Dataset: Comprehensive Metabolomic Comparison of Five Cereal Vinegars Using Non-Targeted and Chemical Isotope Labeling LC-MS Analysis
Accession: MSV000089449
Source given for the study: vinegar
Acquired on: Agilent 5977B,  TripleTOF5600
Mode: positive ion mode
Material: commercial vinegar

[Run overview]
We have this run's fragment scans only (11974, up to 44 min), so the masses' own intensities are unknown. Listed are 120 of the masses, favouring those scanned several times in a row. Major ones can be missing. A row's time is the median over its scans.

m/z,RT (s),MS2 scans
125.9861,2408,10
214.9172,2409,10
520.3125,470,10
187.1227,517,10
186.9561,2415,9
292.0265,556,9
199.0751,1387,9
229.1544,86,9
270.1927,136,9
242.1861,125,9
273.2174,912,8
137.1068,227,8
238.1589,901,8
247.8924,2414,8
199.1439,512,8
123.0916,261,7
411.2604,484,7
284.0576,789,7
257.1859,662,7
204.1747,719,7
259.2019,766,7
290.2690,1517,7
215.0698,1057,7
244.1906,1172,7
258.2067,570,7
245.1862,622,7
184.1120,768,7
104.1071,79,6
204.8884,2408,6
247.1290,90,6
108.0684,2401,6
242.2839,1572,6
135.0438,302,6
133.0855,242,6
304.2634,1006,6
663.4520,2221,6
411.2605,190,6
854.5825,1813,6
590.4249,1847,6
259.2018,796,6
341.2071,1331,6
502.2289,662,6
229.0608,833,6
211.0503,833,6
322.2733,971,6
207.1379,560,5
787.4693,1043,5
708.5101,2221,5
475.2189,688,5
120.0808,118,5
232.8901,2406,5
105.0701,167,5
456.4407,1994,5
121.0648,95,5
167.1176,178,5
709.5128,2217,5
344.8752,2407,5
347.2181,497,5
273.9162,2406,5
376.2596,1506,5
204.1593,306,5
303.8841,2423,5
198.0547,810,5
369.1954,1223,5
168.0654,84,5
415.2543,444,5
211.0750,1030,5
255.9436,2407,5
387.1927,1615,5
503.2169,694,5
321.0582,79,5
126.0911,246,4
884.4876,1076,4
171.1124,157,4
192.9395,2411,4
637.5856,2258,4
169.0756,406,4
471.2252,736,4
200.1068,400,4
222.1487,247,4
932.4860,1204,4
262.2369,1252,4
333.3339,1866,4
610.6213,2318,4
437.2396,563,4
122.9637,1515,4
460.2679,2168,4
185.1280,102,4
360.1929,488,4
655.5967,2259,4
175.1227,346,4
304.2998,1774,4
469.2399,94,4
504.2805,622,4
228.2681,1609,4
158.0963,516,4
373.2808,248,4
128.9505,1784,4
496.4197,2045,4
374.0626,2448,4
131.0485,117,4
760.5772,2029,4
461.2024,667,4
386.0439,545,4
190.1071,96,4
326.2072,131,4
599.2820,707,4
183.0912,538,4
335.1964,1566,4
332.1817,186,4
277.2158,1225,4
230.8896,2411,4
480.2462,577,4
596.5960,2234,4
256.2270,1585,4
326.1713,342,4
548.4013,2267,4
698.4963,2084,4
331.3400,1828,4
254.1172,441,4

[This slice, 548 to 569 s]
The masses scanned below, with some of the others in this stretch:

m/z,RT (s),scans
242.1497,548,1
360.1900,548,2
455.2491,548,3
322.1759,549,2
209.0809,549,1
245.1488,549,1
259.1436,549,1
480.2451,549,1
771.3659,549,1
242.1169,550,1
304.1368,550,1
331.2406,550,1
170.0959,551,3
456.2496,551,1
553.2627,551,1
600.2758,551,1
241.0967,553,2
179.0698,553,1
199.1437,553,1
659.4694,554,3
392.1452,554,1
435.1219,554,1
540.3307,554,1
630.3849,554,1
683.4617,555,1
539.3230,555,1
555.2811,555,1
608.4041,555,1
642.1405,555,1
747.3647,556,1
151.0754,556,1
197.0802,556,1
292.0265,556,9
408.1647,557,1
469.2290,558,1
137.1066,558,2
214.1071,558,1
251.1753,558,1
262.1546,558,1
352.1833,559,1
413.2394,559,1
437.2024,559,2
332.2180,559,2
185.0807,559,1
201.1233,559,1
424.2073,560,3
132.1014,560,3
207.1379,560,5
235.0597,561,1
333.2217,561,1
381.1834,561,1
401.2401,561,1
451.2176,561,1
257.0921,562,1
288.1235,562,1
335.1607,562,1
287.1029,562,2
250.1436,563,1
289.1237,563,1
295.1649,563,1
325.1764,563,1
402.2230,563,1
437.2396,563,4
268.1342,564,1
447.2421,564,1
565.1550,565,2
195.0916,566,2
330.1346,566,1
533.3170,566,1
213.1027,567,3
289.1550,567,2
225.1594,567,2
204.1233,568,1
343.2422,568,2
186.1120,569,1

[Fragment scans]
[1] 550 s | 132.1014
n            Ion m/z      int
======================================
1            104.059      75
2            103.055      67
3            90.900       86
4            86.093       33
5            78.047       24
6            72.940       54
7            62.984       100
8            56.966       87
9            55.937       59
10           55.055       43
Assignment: C6H14NO2+; most likely C6H13NO2 as [M+H]+. No structure assigned. Some main peaks are unassigned, so the spectrum may be mixed.

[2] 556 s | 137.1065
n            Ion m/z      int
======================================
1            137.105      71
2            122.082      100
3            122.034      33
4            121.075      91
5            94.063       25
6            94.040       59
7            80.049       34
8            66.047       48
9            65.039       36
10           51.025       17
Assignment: By mass alone: 122.082 C4H12NO3+, 80.049 C5H6N+, 65.039 C5H5+. No confident formula. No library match.

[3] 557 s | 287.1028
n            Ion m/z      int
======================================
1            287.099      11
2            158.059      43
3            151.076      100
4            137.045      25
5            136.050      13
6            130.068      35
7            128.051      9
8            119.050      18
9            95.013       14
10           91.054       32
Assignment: Best ion formula, uncertain: C15H15N2O4+. Confidence 0.55.
Peaks: 151.076 = C9H11O2+; 128.051 = C9H6N+; 119.050 = C8H7O+; 95.013 = C5H3O2+; 91.054 = C7H7+

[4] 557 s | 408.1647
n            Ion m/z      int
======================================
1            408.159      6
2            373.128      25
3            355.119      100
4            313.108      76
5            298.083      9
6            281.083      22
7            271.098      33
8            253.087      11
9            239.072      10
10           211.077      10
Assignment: C20H26NO8+; most likely C20H22O8 as [M+NH4]+. No structure assigned. Confidence 0.96.
Chance of each structure for C20H22O8 [M+NH4]+: COc1cc(CCC(=O)O)cc(-c2cc(CCC(=O)O)cc(OC)c2O)c1O 0.10; none of these 0.90
Peaks: 373.128 = C20H21O7+ (loss of H2O + NH3); 355.119 = C20H19O6+ (loss of 2 H2O + NH3); 313.108 = C18H17O5+; 271.098 = C16H15O4+

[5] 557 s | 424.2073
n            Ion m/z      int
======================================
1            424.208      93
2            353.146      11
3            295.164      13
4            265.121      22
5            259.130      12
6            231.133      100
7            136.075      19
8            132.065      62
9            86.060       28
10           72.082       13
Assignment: C20H30N3O7+; most likely C20H29N3O7 as [M+H]+. No structure assigned. Confidence 0.94. Class: Carboxylic acids and derivatives.
Peaks: 424.208 = precursor; 353.146 = C17H23NO7+•; 295.164 = C15H23N2O4+; 265.121 = C18H17O2+; 259.130 = C11H19N2O5+; 231.133 = C10H19N2O4+; 136.075 = C8H10NO+; 132.065 = C5H10NO3+; 86.060 = C4H8NO+

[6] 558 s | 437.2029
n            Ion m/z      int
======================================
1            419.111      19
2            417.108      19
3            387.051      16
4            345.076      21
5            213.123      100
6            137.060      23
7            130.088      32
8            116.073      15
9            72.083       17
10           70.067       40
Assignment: Best ion formula, uncertain: C20H29N4O7+.

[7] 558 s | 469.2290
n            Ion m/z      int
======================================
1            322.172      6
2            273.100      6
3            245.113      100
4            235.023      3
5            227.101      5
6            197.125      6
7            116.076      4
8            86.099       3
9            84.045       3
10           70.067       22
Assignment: C21H33N4O8+; most likely C21H32N4O8 as [M+H]+. No structure assigned. Confidence 0.96. Class: Polypeptides.
Chance of each structure for C21H32N4O8 [M+H]+: CCC(C)C(NC(=O)C1CCC(=O)N1)C(=O)N1CCCC1C(=O)NC(CCC(=O)O)C(=O)O (in silico) 0.14; none of these 0.86
Peaks: 245.113 = C10H17N2O5+; 227.101 = C10H15N2O4+; 197.125 = C5H17N4O4+

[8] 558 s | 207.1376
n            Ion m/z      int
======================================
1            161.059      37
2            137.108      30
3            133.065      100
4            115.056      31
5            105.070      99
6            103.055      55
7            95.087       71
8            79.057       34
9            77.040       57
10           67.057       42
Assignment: Ion formula C13H19O2+; adduct and structure open. A better scan would help confirm this. Some main peaks are unassigned, so the spectrum may be mixed.

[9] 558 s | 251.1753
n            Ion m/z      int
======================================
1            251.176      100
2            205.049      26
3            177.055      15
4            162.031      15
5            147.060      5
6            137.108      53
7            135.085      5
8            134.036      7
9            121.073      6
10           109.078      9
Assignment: Best ion formula, uncertain: C14H23N2O2+.

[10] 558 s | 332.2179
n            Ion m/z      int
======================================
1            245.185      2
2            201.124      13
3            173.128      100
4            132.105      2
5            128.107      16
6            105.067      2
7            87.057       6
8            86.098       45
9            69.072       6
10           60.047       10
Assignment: C15H30N3O5+; most likely C15H29N3O5 as [M+H]+. No structure assigned. Confidence 1.00. Class: Carboxylic acids and derivatives.
Chance of each structure for C15H29N3O5 [M+H]+: Ser-Ile-Ile, CCC(C)C(NC(=O)C(NC(=O)C(N)CO)C(C)CC)C(=O)O 0.16; Ser-Ile-Leu, CCC(C)C(NC(=O)C(N)CO)C(=O)NC(CC(C)C)C(=O)O 0.10; Ser-Leu-Leu, CC(C)CC(NC(=O)C(CC(C)C)NC(=O)C(N)CO)C(=O)O 0.04; Ser-Leu-Ile, CCC(C)C(NC(=O)C(CC(C)C)NC(=O)C(N)CO)C(=O)O 0.04; none of these 0.66
Peaks: 201.124 = C9H17N2O3+; 173.128 = C8H17N2O2+; 128.107 = C7H14NO+

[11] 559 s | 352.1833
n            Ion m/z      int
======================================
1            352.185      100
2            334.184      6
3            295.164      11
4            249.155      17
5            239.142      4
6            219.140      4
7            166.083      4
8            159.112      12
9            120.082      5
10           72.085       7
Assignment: By mass alone: 120.082 C8H10N+. No confident formula. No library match.

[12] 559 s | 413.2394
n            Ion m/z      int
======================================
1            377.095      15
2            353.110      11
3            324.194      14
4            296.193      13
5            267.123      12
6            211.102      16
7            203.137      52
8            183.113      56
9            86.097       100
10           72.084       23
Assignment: Best ion formula, uncertain: C19H33N4O6+. Confidence 0.80.
Peaks: 267.123 = C14H19O5+; 183.113 = C9H15N2O2+; 86.097 = C5H12N+

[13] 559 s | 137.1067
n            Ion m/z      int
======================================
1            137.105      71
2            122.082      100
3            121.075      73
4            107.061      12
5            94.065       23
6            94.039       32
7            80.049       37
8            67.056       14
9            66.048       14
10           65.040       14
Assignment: By mass alone: 122.082 C4H12NO3+, 94.065 C6H8N+, 80.049 C5H6N+. No confident formula. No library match.

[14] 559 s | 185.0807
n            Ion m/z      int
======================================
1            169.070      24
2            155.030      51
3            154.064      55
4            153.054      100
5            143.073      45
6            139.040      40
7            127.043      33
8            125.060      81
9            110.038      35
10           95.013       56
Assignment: [M+H]+ of C9H12O4; best candidate, uncertain: 3,4,5-Trimethoxyphenol, COc1cc(O)cc(OC)c1OC. Confidence 0.56.
Chance of each structure for C9H12O4 [M+H]+: 3,4,5-Trimethoxyphenol, COc1cc(O)cc(OC)c1OC 0.56; 2,4,5-trimethoxyphenol, COc1cc(OC)c(OC)cc1O 0.06; 2-(dimethoxymethyl)-6-methylidenepyran-4-ol, C=C1C=C(O)C=C(C(OC)OC)O1 0.05; 2,3,5-trimethoxyphenol, COc1cc(O)c(OC)c(OC)c1 0.03; none of these 0.30
Peaks: 154.064 = C8H10O3+•; 153.054 = C8H9O3+ (loss of CH4O); 139.040 = C7H7O3+ (loss of C2H6O); 125.060 = C7H9O2+ (loss of C2H4O2); 95.013 = C5H3O2+ (loss of C4H10O2)

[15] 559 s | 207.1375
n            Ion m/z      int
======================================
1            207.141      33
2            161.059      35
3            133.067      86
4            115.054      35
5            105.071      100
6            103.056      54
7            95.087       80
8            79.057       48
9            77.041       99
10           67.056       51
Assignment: Ion formula C13H19O2+; adduct and structure open. A better scan would help confirm this. Some main peaks are unassigned, so the spectrum may be mixed.

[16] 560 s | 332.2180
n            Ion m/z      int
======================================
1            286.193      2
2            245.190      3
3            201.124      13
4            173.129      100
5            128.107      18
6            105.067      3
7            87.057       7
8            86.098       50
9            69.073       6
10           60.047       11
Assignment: C15H30N3O5+; most likely C15H29N3O5 as [M+H]+. No structure assigned. Confidence 1.00. Class: Carboxylic acids and derivatives.
Chance of each structure for C15H29N3O5 [M+H]+: Ser-Ile-Ile, CCC(C)C(NC(=O)C(NC(=O)C(N)CO)C(C)CC)C(=O)O 0.16; Ser-Ile-Leu, CCC(C)C(NC(=O)C(N)CO)C(=O)NC(CC(C)C)C(=O)O 0.10; Ser-Leu-Leu, CC(C)CC(NC(=O)C(CC(C)C)NC(=O)C(N)CO)C(=O)O 0.04; Ser-Leu-Ile, CCC(C)C(NC(=O)C(CC(C)C)NC(=O)C(N)CO)C(=O)O 0.04; none of these 0.66
Peaks: 201.124 = C9H17N2O3+; 173.129 = C8H17N2O2+; 128.107 = C7H14NO+; 87.057 = C3H7N2O+

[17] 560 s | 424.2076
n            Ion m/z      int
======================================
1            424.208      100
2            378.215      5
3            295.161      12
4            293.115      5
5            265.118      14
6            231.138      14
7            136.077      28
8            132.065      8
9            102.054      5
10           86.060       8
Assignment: Best ion formula, uncertain: C20H30N3O7+. Confidence 0.53.
Chance of each structure for C20H29N3O7 [M+H]+: CCCCC(N)C(=O)NC(Cc1ccc(O)cc1)C(=O)NC(CCC(=O)O)C(=O)O 0.07; Glu-Tyr-Leu, CC(C)CC(NC(=O)C(Cc1ccc(O)cc1)NC(=O)C(N)CCC(=O)O)C(=O)O 0.07; CCCCC(NC(=O)C(CO)NC(C)=O)C(=O)NC(Cc1ccc(O)cc1)C(=O)O 0.04; Tyr-Glu-Leu, CC(C)CC(NC(=O)C(CCC(=O)O)NC(=O)C(N)Cc1ccc(O)cc1)C(=O)O 0.04; Glu-Tyr-Ile, CCC(C)C(NC(=O)C(Cc1ccc(O)cc1)NC(=O)C(N)CCC(=O)O)C(=O)O 0.04; none of these 0.74
Peaks: 424.208 = precursor; 293.115 = C14H17N2O5+; 265.118 = C13H17N2O4+; 231.138 = C15H19O2+; 132.065 = C5H10NO3+; 102.054 = C4H8NO2+; 86.060 = C4H8NO+

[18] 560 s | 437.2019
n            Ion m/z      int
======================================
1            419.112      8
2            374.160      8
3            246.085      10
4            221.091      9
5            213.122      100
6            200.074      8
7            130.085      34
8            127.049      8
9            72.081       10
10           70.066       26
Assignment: By mass alone: 72.081 C4H10N+, 70.066 C4H8N+. No confident formula. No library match.

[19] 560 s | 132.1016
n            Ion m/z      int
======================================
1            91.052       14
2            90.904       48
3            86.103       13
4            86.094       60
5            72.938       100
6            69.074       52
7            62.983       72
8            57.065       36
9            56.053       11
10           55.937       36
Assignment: Ion formula C6H14NO2+; adduct and structure open. Some main peaks are unassigned, so the spectrum may be mixed.

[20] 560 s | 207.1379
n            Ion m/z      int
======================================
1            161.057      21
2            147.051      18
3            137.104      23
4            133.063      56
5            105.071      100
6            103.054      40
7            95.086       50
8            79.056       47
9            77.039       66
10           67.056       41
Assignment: Ion formula C13H19O2+; adduct and structure open.

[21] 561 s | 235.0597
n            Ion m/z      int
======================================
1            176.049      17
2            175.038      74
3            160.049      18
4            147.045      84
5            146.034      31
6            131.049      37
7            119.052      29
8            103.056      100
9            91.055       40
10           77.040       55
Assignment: Best ion formula, uncertain: C12H11O5+. The call may need more than this one scan.

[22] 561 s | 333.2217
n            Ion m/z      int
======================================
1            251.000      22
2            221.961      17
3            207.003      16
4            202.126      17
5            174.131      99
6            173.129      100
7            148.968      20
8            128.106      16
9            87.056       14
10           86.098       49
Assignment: Best ion formula, uncertain: C15H30N3O5+. The selected precursor is its M+1 isotope peak.

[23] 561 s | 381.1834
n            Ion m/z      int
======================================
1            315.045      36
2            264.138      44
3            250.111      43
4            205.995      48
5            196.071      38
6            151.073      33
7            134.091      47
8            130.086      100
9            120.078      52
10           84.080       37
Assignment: No confident formula. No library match.

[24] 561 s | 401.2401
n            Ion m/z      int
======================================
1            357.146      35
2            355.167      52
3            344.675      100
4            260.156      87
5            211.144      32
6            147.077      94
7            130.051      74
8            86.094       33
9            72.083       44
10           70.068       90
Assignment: No confident formula. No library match.

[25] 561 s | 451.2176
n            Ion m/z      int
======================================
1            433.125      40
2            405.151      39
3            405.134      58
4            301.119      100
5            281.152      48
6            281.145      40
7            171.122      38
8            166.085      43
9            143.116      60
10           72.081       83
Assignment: Ion formula C21H31N4O7+; adduct and structure open. This ion alone may not settle the call. Confidence 0.93.
Peaks: 405.151 = C19H23N3O7+•; 301.119 = C16H17N2O4+; 281.145 = C9H21N4O6+; 72.081 = C4H10N+

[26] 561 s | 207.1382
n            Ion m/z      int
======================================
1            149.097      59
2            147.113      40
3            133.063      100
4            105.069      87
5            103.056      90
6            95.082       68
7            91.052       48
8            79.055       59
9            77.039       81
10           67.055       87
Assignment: C13H19O2+; most likely C13H18O2 as [M+H]+. No structure assigned. Some main peaks are unassigned, so the spectrum may be mixed.

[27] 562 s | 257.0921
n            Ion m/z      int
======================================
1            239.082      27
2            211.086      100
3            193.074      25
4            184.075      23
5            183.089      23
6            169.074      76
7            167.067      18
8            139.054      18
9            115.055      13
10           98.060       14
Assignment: C14H13N2O3+; most likely C14H12N2O3 as [M+H]+. No structure assigned. Confidence 0.99.
Peaks: 239.082 = C14H11N2O2+ (loss of H2O); 211.086 = C13H11N2O+ (loss of CH2O2); 193.074 = C10H11NO3+•; 184.075 = C12H10NO+ (loss of C2H3NO2); 139.054 = C11H7+; 115.055 = C9H7+; 98.060 = C5H8NO+

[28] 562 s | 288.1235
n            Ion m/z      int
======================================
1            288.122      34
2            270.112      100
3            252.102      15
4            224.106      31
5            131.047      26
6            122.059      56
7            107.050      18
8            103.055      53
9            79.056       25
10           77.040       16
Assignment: C16H18NO4+; most likely C16H17NO4 as [M+H]+. No structure assigned. Confidence 0.95.
Peaks: 288.122 = precursor; 270.112 = C16H16NO3+ (loss of H2O); 252.102 = C16H14NO2+ (loss of 2 H2O); 224.106 = C15H14NO+ (loss of CH2O2 + H2O); 122.059 = C7H8NO+; 107.050 = C7H7O+; 103.055 = C8H7+

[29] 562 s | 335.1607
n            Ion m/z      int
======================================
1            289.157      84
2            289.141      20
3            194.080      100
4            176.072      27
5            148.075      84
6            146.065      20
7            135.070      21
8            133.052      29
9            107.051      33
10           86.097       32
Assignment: Losses from the precursor: CH2O2 to 289.157. By mass alone: 86.097 C5H12N+. No confident formula. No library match.

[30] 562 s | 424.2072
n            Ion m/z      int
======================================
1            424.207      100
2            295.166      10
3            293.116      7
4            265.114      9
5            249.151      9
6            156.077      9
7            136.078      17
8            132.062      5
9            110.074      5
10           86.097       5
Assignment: C20H30N3O7+; most likely C20H29N3O7 as [M+H]+. No structure assigned. Confidence 0.93. Class: Carboxylic acids and derivatives. A better scan would help confirm this.
Peaks: 424.207 = precursor; 295.166 = C15H23N2O4+; 249.151 = C18H19N+•; 156.077 = C6H10N3O2+; 86.097 = C5H12N+

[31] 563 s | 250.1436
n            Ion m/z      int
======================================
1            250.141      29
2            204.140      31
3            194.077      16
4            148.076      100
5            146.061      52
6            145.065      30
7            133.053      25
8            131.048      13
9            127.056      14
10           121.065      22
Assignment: Ion formula C14H20NO3+; adduct and structure open. Confidence 1.00.
Peaks: 204.140 = C13H18NO+ (loss of CH2O2); 148.076 = C9H10NO+; 146.061 = C9H8NO+; 145.065 = C10H9O+; 133.053 = C8H7NO+•; 121.065 = C8H9O+

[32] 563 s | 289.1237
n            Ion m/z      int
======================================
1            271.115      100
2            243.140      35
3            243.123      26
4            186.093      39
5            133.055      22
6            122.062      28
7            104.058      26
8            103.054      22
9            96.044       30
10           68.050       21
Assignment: Losses from the precursor: H2O to 271.115. By mass alone: 103.054 C8H7+, 68.050 C4H6N+. No confident formula. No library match.

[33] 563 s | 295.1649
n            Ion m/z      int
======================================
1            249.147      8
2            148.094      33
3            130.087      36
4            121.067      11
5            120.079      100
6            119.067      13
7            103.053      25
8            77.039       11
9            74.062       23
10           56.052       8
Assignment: C15H23N2O4+; most likely C15H22N2O4 as [M+H]+. No structure assigned. Confidence 0.98.
Chance of each structure for C15H22N2O4 [M+H]+: CC(C)C(NC(=O)C(O)C(N)Cc1ccccc1)C(=O)O 0.10; CCCC(NC(=O)C(O)C(N)Cc1ccccc1)C(=O)O 0.04; none of these 0.86
Peaks: 130.087 = C6H12NO2+; 103.053 = C8H7+; 77.039 = C6H5+

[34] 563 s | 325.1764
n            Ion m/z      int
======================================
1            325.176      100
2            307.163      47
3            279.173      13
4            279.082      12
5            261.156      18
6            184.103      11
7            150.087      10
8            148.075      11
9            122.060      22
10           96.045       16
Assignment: Losses from the precursor: CH2O2 to 279.173. By mass alone: 96.045 C5H6NO+. No confident formula. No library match.

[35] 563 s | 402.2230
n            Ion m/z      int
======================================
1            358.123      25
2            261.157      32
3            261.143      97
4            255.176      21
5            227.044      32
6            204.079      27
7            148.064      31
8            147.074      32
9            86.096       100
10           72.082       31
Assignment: Best ion formula, uncertain: C18H32N3O7+.

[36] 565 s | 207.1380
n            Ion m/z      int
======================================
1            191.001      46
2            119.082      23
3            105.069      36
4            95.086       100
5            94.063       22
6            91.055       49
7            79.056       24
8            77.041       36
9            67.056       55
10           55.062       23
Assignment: Ion formula C13H19O2+; adduct and structure open. Some main peaks are unassigned, so the spectrum may be mixed.

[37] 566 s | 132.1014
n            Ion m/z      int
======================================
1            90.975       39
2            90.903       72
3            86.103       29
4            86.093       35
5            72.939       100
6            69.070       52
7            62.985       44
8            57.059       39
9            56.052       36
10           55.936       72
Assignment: Ion formula C6H14NO2+; adduct and structure open. Some main peaks are unassigned, so the spectrum may be mixed.

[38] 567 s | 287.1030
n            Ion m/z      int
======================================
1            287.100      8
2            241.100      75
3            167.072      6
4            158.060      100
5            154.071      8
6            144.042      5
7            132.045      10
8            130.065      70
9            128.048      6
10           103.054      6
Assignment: C15H15N2O4+; most likely C15H14N2O4 as [M+H]+. No structure assigned. Confidence 0.82.
Peaks: 287.100 = precursor; 158.060 = C10H8NO+; 132.045 = C8H6NO+; 130.065 = C9H8N+; 103.054 = C8H7+

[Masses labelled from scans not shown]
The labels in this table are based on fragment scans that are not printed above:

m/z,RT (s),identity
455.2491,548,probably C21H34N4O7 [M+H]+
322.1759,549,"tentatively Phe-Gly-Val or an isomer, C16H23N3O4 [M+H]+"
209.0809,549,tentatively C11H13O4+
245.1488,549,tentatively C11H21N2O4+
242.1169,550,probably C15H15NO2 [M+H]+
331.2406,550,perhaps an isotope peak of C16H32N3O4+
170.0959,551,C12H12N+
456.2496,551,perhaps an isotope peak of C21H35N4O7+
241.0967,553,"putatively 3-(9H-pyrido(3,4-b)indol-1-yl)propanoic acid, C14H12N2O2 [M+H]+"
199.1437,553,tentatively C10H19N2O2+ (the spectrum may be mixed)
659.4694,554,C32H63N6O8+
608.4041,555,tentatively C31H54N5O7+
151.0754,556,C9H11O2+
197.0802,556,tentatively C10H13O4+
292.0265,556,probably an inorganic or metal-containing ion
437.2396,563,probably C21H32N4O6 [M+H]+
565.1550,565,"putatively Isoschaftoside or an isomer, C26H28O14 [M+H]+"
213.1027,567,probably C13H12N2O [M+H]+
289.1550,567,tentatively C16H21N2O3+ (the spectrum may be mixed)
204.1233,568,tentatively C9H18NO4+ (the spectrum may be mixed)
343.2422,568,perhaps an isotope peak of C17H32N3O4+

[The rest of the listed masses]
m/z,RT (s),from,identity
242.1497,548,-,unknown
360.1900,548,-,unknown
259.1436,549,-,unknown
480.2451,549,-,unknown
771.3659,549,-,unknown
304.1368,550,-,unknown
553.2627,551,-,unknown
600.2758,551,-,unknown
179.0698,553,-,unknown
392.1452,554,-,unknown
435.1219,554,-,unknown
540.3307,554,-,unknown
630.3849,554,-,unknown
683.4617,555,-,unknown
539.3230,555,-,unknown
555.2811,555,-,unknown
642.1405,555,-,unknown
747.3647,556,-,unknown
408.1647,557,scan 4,probably C20H22O8 [M+NH4]+
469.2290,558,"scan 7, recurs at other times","probably C21H32N4O8 [M+H]+ (perhaps background, or a peak's tail)"
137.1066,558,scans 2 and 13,unknown
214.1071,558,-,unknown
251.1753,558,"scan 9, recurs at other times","tentatively C14H23N2O2+ (perhaps background, or a peak's tail)"
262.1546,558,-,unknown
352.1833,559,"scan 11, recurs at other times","unknown (perhaps background, or a peak's tail)"
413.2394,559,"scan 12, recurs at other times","tentatively C19H33N4O6+ (perhaps background, or a peak's tail)"
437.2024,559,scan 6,tentatively C20H29N4O7+
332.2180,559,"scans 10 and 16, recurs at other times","probably C15H29N3O5 [M+H]+ (perhaps background, or a peak's tail)"
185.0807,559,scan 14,"tentatively 3,4,5-Trimethoxyphenol, C9H12O4 [M+H]+"
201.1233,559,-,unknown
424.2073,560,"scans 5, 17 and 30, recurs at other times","probably C20H29N3O7 [M+H]+ (perhaps background, or a peak's tail)"
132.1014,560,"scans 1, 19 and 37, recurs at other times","probably C6H13NO2 [M+H]+ (the spectrum may be mixed) (perhaps background, or a peak's tail)"
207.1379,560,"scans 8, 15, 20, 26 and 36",probably C13H18O2 [M+H]+ (the spectrum may be mixed)
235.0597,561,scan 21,tentatively C12H11O5+
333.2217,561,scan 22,perhaps an isotope peak of C15H30N3O5+
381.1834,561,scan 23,unknown
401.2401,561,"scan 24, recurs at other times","unknown (perhaps background, or a peak's tail)"
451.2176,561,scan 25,probably C21H31N4O7+
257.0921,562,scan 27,probably C14H12N2O3 [M+H]+
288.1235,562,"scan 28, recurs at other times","probably C16H17NO4 [M+H]+ (perhaps background, or a peak's tail)"
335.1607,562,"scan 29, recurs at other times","unknown (perhaps background, or a peak's tail)"
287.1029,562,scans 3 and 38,probably C15H14N2O4 [M+H]+
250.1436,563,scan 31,C14H20NO3+
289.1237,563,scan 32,unknown
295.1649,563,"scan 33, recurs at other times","probably C15H22N2O4 [M+H]+ (perhaps background, or a peak's tail)"
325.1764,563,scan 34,unknown
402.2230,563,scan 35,tentatively C18H32N3O7+
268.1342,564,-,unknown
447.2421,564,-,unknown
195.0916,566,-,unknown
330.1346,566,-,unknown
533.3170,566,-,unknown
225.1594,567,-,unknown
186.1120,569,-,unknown